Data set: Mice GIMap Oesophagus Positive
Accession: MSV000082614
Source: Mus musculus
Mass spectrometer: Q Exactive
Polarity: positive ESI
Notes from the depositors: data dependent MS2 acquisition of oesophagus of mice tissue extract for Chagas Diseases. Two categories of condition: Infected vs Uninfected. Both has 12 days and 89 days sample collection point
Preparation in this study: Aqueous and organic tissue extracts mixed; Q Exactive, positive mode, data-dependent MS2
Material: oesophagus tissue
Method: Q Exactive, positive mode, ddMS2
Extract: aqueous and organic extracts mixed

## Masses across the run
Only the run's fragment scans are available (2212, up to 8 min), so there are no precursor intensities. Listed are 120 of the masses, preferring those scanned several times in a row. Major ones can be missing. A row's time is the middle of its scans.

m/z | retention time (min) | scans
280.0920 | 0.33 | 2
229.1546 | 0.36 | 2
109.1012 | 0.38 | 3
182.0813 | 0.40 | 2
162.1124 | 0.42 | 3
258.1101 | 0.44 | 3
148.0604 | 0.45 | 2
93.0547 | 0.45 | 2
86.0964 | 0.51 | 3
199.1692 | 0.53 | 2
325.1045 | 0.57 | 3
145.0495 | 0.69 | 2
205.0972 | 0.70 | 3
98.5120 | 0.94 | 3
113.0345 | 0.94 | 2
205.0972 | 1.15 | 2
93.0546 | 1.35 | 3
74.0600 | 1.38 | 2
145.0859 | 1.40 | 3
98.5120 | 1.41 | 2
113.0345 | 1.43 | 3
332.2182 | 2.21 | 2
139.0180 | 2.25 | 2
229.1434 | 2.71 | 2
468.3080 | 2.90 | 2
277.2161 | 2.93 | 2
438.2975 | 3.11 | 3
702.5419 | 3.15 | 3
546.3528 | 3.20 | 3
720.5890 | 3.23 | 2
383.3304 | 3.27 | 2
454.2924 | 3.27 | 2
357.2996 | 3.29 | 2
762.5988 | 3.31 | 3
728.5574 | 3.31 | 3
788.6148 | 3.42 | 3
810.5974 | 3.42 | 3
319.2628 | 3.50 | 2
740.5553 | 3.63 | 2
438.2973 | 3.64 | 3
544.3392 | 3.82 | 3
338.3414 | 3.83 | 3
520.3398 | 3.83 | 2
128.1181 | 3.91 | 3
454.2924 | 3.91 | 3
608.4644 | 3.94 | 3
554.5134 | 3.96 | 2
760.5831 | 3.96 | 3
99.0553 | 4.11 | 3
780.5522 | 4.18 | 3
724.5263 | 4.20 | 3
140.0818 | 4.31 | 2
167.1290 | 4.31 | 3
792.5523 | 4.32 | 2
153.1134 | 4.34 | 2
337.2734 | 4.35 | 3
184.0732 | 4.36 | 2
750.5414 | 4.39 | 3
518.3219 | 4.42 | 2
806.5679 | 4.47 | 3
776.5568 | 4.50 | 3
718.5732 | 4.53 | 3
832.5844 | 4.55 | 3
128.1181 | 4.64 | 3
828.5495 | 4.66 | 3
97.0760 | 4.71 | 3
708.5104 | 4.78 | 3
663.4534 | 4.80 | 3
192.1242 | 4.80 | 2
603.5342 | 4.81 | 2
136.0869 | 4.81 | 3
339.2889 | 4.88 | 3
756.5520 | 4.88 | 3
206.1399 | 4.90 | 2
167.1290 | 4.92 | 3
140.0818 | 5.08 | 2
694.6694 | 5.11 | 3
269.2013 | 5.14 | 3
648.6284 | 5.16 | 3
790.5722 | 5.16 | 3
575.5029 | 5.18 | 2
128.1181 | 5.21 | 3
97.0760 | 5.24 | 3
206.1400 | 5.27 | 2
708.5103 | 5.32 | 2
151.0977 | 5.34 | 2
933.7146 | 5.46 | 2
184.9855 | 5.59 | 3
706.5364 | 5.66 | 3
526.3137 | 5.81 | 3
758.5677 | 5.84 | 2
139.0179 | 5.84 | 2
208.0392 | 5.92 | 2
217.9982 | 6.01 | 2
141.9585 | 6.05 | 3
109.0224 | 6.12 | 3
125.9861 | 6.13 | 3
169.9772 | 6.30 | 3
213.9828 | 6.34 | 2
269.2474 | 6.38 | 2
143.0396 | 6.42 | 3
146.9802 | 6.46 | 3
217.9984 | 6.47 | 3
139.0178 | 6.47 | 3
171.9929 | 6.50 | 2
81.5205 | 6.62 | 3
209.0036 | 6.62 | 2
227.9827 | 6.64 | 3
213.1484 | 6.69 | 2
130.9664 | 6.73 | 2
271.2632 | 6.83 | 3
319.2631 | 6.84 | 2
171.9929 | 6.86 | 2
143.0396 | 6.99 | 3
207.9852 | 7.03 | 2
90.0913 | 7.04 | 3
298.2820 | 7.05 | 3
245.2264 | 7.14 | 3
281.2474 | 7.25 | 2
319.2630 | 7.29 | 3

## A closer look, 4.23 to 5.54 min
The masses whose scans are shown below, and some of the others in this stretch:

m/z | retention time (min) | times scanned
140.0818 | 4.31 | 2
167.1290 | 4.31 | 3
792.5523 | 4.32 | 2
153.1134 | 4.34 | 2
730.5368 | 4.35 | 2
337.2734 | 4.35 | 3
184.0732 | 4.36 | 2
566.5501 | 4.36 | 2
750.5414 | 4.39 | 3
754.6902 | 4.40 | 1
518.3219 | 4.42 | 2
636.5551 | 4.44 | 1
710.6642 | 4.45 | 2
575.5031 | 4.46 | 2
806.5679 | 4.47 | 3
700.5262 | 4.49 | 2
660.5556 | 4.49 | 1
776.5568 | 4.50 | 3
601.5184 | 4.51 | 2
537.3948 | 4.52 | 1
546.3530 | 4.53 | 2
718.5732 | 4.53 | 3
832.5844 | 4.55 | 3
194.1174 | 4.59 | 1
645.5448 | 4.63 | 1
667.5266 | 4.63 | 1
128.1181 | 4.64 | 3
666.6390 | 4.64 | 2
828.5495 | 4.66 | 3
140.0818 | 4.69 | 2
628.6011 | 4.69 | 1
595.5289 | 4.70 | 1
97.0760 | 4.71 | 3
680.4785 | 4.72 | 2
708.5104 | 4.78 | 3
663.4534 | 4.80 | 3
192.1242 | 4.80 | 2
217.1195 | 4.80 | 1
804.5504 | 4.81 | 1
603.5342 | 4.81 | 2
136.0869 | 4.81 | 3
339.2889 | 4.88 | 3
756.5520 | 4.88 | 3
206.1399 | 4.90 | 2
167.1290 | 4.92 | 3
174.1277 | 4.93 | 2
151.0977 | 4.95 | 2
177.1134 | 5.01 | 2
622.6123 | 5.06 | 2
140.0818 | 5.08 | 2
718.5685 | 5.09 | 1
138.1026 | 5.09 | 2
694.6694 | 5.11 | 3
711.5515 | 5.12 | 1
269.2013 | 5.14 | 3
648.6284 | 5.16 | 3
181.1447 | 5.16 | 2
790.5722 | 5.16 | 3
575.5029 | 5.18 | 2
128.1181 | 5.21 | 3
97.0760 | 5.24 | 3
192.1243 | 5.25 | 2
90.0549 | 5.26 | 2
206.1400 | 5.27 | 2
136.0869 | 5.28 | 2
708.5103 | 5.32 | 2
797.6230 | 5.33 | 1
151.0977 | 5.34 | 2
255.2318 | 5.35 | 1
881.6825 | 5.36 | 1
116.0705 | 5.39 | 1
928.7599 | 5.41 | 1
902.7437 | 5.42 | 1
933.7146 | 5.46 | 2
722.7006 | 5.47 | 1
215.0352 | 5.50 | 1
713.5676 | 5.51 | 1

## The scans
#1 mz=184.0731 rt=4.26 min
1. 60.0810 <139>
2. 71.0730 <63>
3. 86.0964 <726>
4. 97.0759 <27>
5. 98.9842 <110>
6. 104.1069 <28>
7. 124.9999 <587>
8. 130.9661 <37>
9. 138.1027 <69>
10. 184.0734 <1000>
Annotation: The ion is C5H15NO4P+. Possibly formed in the source.
Peak formulas, by exact mass: 60.0810 C3H10N+ (loss of C2H5O4P); 86.0964 C5H12N+ (loss of H3PO4); 98.9842 H4O4P+ (loss of C5H11N); 124.9999 C2H6O4P+ (loss of C3H9N); 184.0734 C5H15NO4P+ (precursor)

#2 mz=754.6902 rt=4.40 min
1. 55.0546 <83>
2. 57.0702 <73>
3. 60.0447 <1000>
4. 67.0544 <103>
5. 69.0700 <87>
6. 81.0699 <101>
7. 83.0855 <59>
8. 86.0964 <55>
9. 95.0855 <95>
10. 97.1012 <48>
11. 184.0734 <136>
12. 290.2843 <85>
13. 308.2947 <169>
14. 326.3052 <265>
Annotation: The ion is best explained as C46H92NO6+.
Peak formulas, by exact mass: 55.0546 C4H7+; 57.0702 C4H9+; 60.0447 C2H6NO+; 67.0544 C5H7+; 69.0700 C5H9+; 81.0699 C6H9+; 83.0855 C6H11+; 86.0964 C5H12N+; 95.0855 C7H11+; 97.1012 C7H13+; 290.2843 C20H36N+; 308.2947 C20H38NO+; 326.3052 C20H40NO2+

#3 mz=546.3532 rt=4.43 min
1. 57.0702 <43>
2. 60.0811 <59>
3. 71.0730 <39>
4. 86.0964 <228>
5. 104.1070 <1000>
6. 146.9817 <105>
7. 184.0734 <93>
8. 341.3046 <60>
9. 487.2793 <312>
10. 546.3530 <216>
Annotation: C26H54NNaO7P+; most likely C26H54NO7P as [M+Na]+. No structure assigned. Likely class: Glycerophospholipids.
Peak formulas, by exact mass: 57.0702 C4H9+; 60.0811 C3H10N+; 86.0964 C5H12N+; 104.1070 C5H14NO+; 146.9817 C2H5NaO4P+; 341.3046 C21H41O3+; 487.2793 C23H45NaO7P+ (loss of C3H9N); 546.3530 C26H54NNaO7P+ (precursor)

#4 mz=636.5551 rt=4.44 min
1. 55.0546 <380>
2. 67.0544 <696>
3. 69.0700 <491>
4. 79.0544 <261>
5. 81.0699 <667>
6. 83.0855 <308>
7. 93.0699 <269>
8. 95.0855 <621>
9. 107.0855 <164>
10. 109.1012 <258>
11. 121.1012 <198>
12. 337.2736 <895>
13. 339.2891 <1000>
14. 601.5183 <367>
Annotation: [M+NH4]+ of DG 18:1_18:2, C39H70O5 (rule-based lipid annotation). Double-bond positions are not determined.
Peak formulas, by exact mass: 55.0546 C4H7+; 67.0544 C5H7+; 69.0700 C5H9+; 79.0544 C6H7+; 81.0699 C6H9+; 83.0855 C6H11+; 93.0699 C7H9+; 95.0855 C7H11+; 107.0855 C8H11+; 109.1012 C8H13+; 121.1012 C9H13+; 337.2736 C21H37O3+; 339.2891 C21H39O3+; 601.5183 C39H69O4+ (loss of H2O + NH3)

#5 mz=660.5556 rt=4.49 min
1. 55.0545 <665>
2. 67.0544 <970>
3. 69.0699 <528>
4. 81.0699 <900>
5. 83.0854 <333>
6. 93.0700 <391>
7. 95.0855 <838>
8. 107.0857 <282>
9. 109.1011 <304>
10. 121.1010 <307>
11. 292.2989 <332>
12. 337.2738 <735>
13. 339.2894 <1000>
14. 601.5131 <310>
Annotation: The ion is C41H74NO5+.
Peak formulas, by exact mass: 55.0545 C4H7+; 67.0544 C5H7+; 69.0699 C5H9+; 81.0699 C6H9+; 83.0854 C6H11+; 93.0700 C7H9+; 95.0855 C7H11+; 107.0857 C8H11+; 109.1011 C8H13+; 121.1010 C9H13+; 292.2989 C20H38N+; 337.2738 C21H37O3+; 339.2894 C21H39O3+

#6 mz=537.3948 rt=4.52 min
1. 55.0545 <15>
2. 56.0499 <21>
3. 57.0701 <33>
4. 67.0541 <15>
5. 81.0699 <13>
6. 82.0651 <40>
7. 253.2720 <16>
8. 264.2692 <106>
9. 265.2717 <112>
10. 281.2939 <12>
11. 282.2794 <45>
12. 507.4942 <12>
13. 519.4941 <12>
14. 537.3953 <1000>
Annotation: Tentative composition C36H49N4+. This ion alone may not settle the call.
Peak formulas, by exact mass: 55.0545 C4H7+; 56.0499 C3H6N+; 57.0701 C4H9+; 67.0541 C5H7+; 81.0699 C6H9+; 82.0651 C5H8N+; 264.2692 C18H34N+; 537.3953 C36H49N4+ (precursor)

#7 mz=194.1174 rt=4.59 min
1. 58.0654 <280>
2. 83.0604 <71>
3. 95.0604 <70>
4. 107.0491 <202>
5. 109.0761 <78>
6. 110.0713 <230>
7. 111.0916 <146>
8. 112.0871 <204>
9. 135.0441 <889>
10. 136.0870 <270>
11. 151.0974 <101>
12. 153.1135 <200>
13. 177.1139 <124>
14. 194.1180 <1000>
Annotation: C11H16NO2+; most likely C11H15NO2 as [M+H]+. No structure assigned.
Peak formulas, by exact mass: 58.0654 C3H8N+ (loss of C8H8O2); 107.0491 C7H7O+ (loss of C4H9NO); 135.0441 C8H7O2+ (loss of C3H9N); 194.1180 C11H16NO2+ (precursor)
Chance of each structure for C11H15NO2 [M+H]+: 7% Butyl 4-aminobenzoate, CCCCOC(=O)c1ccc(N)cc1; 3% CNC(C)Cc1cccc(C(=O)O)c1 (in silico); 90% not listed

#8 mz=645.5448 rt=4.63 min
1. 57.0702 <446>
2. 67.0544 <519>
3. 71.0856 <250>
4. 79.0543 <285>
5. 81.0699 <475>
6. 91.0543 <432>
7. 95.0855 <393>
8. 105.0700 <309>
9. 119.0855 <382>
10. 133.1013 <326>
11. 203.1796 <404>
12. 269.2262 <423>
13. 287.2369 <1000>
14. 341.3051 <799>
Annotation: C41H73O5+; most likely C41H72O5 as [M+H]+. No structure assigned.
Peak formulas, by exact mass: 57.0702 C4H9+; 67.0544 C5H7+; 71.0856 C5H11+; 79.0543 C6H7+; 81.0699 C6H9+; 91.0543 C7H7+; 95.0855 C7H11+; 105.0700 C8H9+; 119.0855 C9H11+; 133.1013 C10H13+; 203.1796 C15H23+; 269.2262 C20H29+; 287.2369 C20H31O+; 341.3051 C21H41O3+

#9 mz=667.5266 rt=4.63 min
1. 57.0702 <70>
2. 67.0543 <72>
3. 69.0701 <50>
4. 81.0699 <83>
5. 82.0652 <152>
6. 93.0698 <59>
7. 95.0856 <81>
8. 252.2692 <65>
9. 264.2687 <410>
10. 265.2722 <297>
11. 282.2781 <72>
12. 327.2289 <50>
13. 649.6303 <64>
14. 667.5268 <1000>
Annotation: Appears at about the same time as scan 8, and the two masses fit one molecule, C41H72O5, as [M+H]+ there and [M+Na]+ here. The ion is then C41H72NaO5+.

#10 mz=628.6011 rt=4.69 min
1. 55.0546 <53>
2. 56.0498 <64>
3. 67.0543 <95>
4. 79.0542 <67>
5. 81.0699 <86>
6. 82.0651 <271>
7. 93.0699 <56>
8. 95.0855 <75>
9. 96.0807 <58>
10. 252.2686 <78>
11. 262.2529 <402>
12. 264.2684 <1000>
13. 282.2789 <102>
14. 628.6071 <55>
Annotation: [M+H-H2O]+ of Cer 42:3;O2, C42H79NO3 (rule-based lipid annotation). Only the total of carbons and double bonds is known.
Peak formulas, by exact mass: 55.0546 C4H7+; 56.0498 C3H6N+; 67.0543 C5H7+; 79.0542 C6H7+; 81.0699 C6H9+; 82.0651 C5H8N+; 93.0699 C7H9+; 95.0855 C7H11+; 96.0807 C6H10N+; 252.2686 C17H34N+; 262.2529 C18H32N+; 264.2684 C18H34N+; 282.2789 C18H36NO+; 628.6071 C42H78NO2+ (precursor)

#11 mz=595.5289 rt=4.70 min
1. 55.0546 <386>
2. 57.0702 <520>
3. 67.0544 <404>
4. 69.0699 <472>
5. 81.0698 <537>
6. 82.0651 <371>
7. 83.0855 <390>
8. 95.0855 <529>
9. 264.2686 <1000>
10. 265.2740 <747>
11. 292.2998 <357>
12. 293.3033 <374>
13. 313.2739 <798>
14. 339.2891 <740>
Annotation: Tentative composition C37H71O5+.
Peak formulas, by exact mass: 55.0546 C4H7+; 57.0702 C4H9+; 67.0544 C5H7+; 69.0699 C5H9+; 81.0698 C6H9+; 83.0855 C6H11+; 95.0855 C7H11+; 313.2739 C19H37O3+; 339.2891 C21H39O3+

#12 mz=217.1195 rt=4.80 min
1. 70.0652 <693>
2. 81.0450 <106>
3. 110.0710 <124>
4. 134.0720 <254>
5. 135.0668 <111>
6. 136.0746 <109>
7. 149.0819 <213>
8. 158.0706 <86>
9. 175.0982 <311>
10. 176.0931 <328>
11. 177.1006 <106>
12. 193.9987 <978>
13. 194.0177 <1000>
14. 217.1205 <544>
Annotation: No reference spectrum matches. No formula scored well. By mass alone: 149.0819 C7H9N4+, 135.0668 C6H7N4+, 110.0710 C5H8N3+, 81.0450 C4H5N2+, 70.0652 C4H8N+.

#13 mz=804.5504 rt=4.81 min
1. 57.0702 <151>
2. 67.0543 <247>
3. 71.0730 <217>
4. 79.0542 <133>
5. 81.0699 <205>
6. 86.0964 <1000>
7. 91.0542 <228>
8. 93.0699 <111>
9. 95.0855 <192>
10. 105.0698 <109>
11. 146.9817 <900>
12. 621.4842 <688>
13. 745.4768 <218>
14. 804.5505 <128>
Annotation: Tentatively the lipid PC 36:4 (C44H80NO8P, [M+Na]+).
Peak formulas, by exact mass: 57.0702 C4H9+; 67.0543 C5H7+; 79.0542 C6H7+; 81.0699 C6H9+; 86.0964 C5H12N+; 91.0542 C7H7+; 93.0699 C7H9+; 95.0855 C7H11+; 105.0698 C8H9+; 146.9817 C2H5NaO4P+; 745.4768 C41H71NaO8P+ (loss of C3H9N); 804.5505 C44H80NNaO8P+ (precursor)

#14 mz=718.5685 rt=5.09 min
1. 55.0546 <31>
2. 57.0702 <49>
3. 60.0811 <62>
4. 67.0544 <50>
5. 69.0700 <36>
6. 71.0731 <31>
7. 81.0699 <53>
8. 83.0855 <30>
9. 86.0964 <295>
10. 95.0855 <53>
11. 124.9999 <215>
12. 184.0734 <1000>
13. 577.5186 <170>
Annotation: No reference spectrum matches. No formula scored well. By mass alone: 95.0855 C7H11+, 86.0964 C5H12N+, 81.0699 C6H9+, 60.0811 C3H10N+.

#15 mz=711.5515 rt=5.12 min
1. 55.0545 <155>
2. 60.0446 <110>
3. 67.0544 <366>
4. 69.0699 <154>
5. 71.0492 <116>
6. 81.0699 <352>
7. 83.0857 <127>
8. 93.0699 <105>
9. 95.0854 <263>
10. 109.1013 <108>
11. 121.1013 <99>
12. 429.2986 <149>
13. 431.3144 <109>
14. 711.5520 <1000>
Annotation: C43H76NaO6+; most likely C43H76O6 as [M+Na]+. No structure assigned.
Peak formulas, by exact mass: 55.0545 C4H7+; 67.0544 C5H7+; 69.0699 C5H9+; 71.0492 C4H7O+; 81.0699 C6H9+; 83.0857 C6H11+; 93.0699 C7H9+; 95.0854 C7H11+; 109.1013 C8H13+; 121.1013 C9H13+; 711.5520 C43H76NaO6+ (precursor)

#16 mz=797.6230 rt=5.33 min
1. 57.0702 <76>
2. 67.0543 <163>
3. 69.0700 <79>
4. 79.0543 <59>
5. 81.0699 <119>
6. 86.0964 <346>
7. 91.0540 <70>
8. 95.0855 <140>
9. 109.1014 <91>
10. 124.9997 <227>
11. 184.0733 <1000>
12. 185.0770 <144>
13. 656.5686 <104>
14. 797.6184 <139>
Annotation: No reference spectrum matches. No formula scored well. By mass alone: 109.1014 C8H13+, 95.0855 C7H11+, 91.0540 C7H7+, 86.0964 C5H12N+, 81.0699 C6H9+, 79.0543 C6H7+, 69.0700 C5H9+, 67.0543 C5H7+, 57.0702 C4H9+.

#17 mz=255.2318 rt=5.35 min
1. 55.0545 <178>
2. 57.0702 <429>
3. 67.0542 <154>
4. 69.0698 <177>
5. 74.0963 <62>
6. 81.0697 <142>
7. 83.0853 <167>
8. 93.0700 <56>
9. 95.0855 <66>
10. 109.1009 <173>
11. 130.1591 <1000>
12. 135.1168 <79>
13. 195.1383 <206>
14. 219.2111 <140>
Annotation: The ion is C16H31O2+.
Peak formulas, by exact mass: 55.0545 C4H7+; 57.0702 C4H9+ (loss of C12H22O2); 67.0542 C5H7+ (loss of C11H24O2); 69.0698 C5H9+ (loss of C11H22O2); 81.0697 C6H9+ (loss of C10H22O2); 83.0853 C6H11+ (loss of C10H20O2); 93.0700 C7H9+; 95.0855 C7H11+ (loss of C9H20O2); 109.1009 C8H13+ (loss of C8H18O2); 135.1168 C10H15+; 219.2111 C16H27+ (loss of 2 H2O)

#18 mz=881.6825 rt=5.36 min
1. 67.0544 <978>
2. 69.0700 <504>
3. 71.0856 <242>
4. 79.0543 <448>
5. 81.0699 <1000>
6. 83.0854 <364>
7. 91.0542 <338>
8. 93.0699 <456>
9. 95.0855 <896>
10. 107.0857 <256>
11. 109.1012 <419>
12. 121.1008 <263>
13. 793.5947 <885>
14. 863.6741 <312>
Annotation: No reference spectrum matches. No formula scored well. Losses from the precursor: H2O to 863.6741. By mass alone: 121.1008 C9H13+, 109.1012 C8H13+, 107.0857 C8H11+, 95.0855 C7H11+, 93.0699 C7H9+, 91.0542 C7H7+, 83.0854 C6H11+, 81.0699 C6H9+, 79.0543 C6H7+, 71.0856 C5H11+, 69.0700 C5H9+, 67.0544 C5H7+.

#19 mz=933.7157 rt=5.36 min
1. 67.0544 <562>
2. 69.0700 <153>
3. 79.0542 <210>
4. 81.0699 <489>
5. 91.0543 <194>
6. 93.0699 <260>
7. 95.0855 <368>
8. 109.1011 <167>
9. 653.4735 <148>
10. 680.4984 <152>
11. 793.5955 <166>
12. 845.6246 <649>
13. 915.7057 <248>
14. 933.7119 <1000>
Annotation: Tentative composition C57H98NaO8+.
Peak formulas, by exact mass: 67.0544 C5H7+; 69.0700 C5H9+; 79.0542 C6H7+; 81.0699 C6H9+; 91.0543 C7H7+; 93.0699 C7H9+; 95.0855 C7H11+; 109.1011 C8H13+; 653.4735 C39H66NaO6+; 680.4984 C41H69NaO6+•; 845.6246 C52H86NaO7+ (loss of C5H12O); 915.7057 C57H96NaO7+ (loss of H2O); 933.7119 C57H98NaO8+ (precursor)

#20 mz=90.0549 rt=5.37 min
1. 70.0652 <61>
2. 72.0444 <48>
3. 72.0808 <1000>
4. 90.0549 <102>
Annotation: The ion is C3H8NO2+. Much of the strong signal is not assigned to this ion.

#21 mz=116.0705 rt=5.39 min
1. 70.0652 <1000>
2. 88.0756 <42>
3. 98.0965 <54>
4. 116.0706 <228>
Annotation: Likely Proline, O=C(O)C1CCCN1 (C5H9NO2, [M+H]+). Likely class: Carboxylic acids and derivatives.
Peak formulas, by exact mass: 70.0652 C4H8N+ pyrrolinium (proline/pyrrolidine immonium); 88.0756 C4H10NO+ (loss of CO); 116.0706 C5H10NO2+ (precursor)
Chance of each structure for C5H9NO2 [M+H]+: 81% Proline, O=C(O)C1CCCN1; 19% not listed

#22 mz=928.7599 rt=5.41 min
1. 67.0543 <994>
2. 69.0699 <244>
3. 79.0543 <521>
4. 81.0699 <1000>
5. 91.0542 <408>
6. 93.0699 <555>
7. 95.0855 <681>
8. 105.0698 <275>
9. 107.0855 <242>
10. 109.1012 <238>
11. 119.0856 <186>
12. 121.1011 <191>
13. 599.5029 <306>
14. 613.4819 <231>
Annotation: Tentative composition C57H102NO8+.
Peak formulas, by exact mass: 67.0543 C5H7+; 69.0699 C5H9+; 79.0543 C6H7+; 81.0699 C6H9+; 91.0542 C7H7+; 93.0699 C7H9+; 95.0855 C7H11+; 105.0698 C8H9+; 107.0855 C8H11+; 109.1012 C8H13+; 119.0856 C9H11+; 121.1011 C9H13+; 599.5029 C39H67O4+; 613.4819 C39H65O5+

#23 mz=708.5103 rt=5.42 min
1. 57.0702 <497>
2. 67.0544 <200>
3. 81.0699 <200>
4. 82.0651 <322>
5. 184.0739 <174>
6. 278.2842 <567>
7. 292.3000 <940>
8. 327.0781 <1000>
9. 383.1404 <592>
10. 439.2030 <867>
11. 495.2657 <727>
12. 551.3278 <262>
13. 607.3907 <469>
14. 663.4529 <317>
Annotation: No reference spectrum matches. No formula scored well. Losses from the precursor: C2H7N to 663.4529. By mass alone: 82.0651 C5H8N+, 81.0699 C6H9+, 67.0544 C5H7+, 57.0702 C4H9+.

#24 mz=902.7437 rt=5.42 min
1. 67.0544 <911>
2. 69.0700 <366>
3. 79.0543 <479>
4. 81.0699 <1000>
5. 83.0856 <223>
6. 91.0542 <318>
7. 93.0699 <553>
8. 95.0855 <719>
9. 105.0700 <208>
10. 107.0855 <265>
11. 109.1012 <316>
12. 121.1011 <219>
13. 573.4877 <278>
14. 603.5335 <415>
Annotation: Tentative composition C55H100NO8+.
Peak formulas, by exact mass: 67.0544 C5H7+; 69.0700 C5H9+; 79.0543 C6H7+; 81.0699 C6H9+; 83.0856 C6H11+; 91.0542 C7H7+; 93.0699 C7H9+; 95.0855 C7H11+; 105.0700 C8H9+; 107.0855 C8H11+; 109.1012 C8H13+; 121.1011 C9H13+; 573.4877 C37H65O4+; 603.5335 C39H71O4+

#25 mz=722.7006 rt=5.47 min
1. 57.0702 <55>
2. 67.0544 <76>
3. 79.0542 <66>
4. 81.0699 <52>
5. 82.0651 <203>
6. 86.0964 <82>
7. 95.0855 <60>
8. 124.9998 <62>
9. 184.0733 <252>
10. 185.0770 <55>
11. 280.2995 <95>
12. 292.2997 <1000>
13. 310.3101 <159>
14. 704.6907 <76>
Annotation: C46H92NO4+; most likely C46H91NO4 as [M+H]+. No structure assigned.
Peak formulas, by exact mass: 57.0702 C4H9+; 67.0544 C5H7+; 79.0542 C6H7+; 81.0699 C6H9+; 82.0651 C5H8N+; 86.0964 C5H12N+; 95.0855 C7H11+; 280.2995 C19H38N+; 292.2997 C20H38N+; 310.3101 C20H40NO+; 704.6907 C46H90NO3+ (loss of H2O)

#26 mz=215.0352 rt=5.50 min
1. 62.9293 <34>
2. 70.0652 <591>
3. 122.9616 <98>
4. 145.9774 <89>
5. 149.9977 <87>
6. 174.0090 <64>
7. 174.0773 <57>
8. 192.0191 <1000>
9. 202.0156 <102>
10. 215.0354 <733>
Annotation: Likely iron adduct ion: FeC6H13N3O2+.

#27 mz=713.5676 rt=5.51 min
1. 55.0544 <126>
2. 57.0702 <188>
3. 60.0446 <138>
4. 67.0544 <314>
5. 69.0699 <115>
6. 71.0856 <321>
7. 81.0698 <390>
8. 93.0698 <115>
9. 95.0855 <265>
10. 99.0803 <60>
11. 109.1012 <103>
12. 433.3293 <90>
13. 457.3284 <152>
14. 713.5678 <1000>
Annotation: C43H78NaO6+; most likely C43H78O6 as [M+Na]+. No structure assigned.
Peak formulas, by exact mass: 55.0544 C4H7+; 57.0702 C4H9+; 67.0544 C5H7+; 69.0699 C5H9+; 71.0856 C5H11+; 81.0698 C6H9+; 93.0698 C7H9+; 95.0855 C7H11+; 99.0803 C6H11O+; 109.1012 C8H13+; 433.3293 C25H46NaO4+; 457.3284 C27H46NaO4+; 713.5678 C43H78NaO6+ (precursor)

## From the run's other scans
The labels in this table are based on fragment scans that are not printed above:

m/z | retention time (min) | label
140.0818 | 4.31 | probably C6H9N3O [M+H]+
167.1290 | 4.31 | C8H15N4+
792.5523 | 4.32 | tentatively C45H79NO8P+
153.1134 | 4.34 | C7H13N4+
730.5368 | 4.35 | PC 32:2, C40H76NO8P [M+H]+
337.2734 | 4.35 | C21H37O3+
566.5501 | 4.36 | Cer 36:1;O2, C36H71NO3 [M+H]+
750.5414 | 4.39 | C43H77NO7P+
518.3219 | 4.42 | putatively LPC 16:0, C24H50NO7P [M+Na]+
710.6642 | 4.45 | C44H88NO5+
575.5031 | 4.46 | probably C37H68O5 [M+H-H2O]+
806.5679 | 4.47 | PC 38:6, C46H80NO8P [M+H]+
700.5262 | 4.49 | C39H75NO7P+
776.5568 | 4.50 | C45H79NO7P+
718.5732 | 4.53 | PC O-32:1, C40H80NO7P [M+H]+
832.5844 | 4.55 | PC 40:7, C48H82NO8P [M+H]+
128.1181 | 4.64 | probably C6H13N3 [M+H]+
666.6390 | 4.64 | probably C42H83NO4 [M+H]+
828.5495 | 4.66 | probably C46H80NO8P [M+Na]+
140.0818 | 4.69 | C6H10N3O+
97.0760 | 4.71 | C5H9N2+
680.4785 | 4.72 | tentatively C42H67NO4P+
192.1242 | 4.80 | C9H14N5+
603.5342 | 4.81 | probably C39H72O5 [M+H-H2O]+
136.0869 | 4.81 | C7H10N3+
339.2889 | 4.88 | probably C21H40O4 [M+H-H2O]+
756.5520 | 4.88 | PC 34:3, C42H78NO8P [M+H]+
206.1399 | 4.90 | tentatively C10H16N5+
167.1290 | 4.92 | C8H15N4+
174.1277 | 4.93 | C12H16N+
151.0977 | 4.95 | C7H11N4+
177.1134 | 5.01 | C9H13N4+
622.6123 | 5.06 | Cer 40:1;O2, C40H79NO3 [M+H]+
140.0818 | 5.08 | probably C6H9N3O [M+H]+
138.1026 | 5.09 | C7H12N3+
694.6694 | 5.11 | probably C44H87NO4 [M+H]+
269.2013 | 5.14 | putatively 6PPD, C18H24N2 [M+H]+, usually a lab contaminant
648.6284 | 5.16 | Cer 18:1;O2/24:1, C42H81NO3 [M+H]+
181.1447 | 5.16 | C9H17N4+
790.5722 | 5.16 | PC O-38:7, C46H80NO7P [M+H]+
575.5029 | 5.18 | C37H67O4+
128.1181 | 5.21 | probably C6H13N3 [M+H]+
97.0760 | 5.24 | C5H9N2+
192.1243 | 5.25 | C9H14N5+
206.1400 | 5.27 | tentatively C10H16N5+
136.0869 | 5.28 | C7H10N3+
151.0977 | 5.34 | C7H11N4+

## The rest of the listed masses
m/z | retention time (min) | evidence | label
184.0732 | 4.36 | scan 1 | C5H15NO4P+
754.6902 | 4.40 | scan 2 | C46H92NO6+
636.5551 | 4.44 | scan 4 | DG 18:1_18:2, C39H70O5 [M+NH4]+
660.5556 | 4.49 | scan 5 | C41H74NO5+
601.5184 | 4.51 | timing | probably [M+H-H2O]+ of the molecule that gives 636.5551 (DG 18:1_18:2)
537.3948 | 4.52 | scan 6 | tentatively C36H49N4+
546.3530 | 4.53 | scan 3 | probably C26H54NO7P [M+Na]+
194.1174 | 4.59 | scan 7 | probably C11H15NO2 [M+H]+
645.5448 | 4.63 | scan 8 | probably C41H72O5 [M+H]+
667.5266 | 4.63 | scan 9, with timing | probably [M+Na]+ of the molecule that gives 645.5448 (C41H72O5)
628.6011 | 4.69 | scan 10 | Cer 42:3;O2, C42H79NO3 [M+H-H2O]+
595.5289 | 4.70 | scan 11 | tentatively C37H71O5+
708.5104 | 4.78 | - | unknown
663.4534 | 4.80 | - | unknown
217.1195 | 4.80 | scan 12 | unknown
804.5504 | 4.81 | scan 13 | tentatively PC 36:4, C44H80NO8P [M+Na]+
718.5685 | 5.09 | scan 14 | unknown
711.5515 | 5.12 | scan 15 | probably C43H76O6 [M+Na]+
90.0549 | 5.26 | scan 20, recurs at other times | probably C3H8NO2+ (the spectrum may be mixed) (perhaps background, or a peak's tail)
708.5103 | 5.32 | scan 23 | unknown
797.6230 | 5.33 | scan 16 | unknown
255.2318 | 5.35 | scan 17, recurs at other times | C16H31O2+ (perhaps background, or a peak's tail)
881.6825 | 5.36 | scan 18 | unknown
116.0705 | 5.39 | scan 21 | likely Proline, C5H9NO2 [M+H]+
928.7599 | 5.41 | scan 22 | tentatively C57H102NO8+
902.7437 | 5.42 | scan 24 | tentatively C55H100NO8+
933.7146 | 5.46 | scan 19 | tentatively C57H98NaO8+
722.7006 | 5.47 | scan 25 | probably C46H91NO4 [M+H]+
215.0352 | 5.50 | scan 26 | probably an iron adduct ion
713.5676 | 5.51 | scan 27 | probably C43H78O6 [M+Na]+

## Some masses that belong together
- At 4.44 min, 2 masses probably come from one molecule, DG 18:1_18:2 (C39H70O5): 636.5551 [M+NH4]+ and 601.5184 [M+H-H2O]+.
- At 4.63 min, 2 masses probably come from one molecule, C41H72O5: 645.5448 [M+H]+ and 667.5266 [M+Na]+.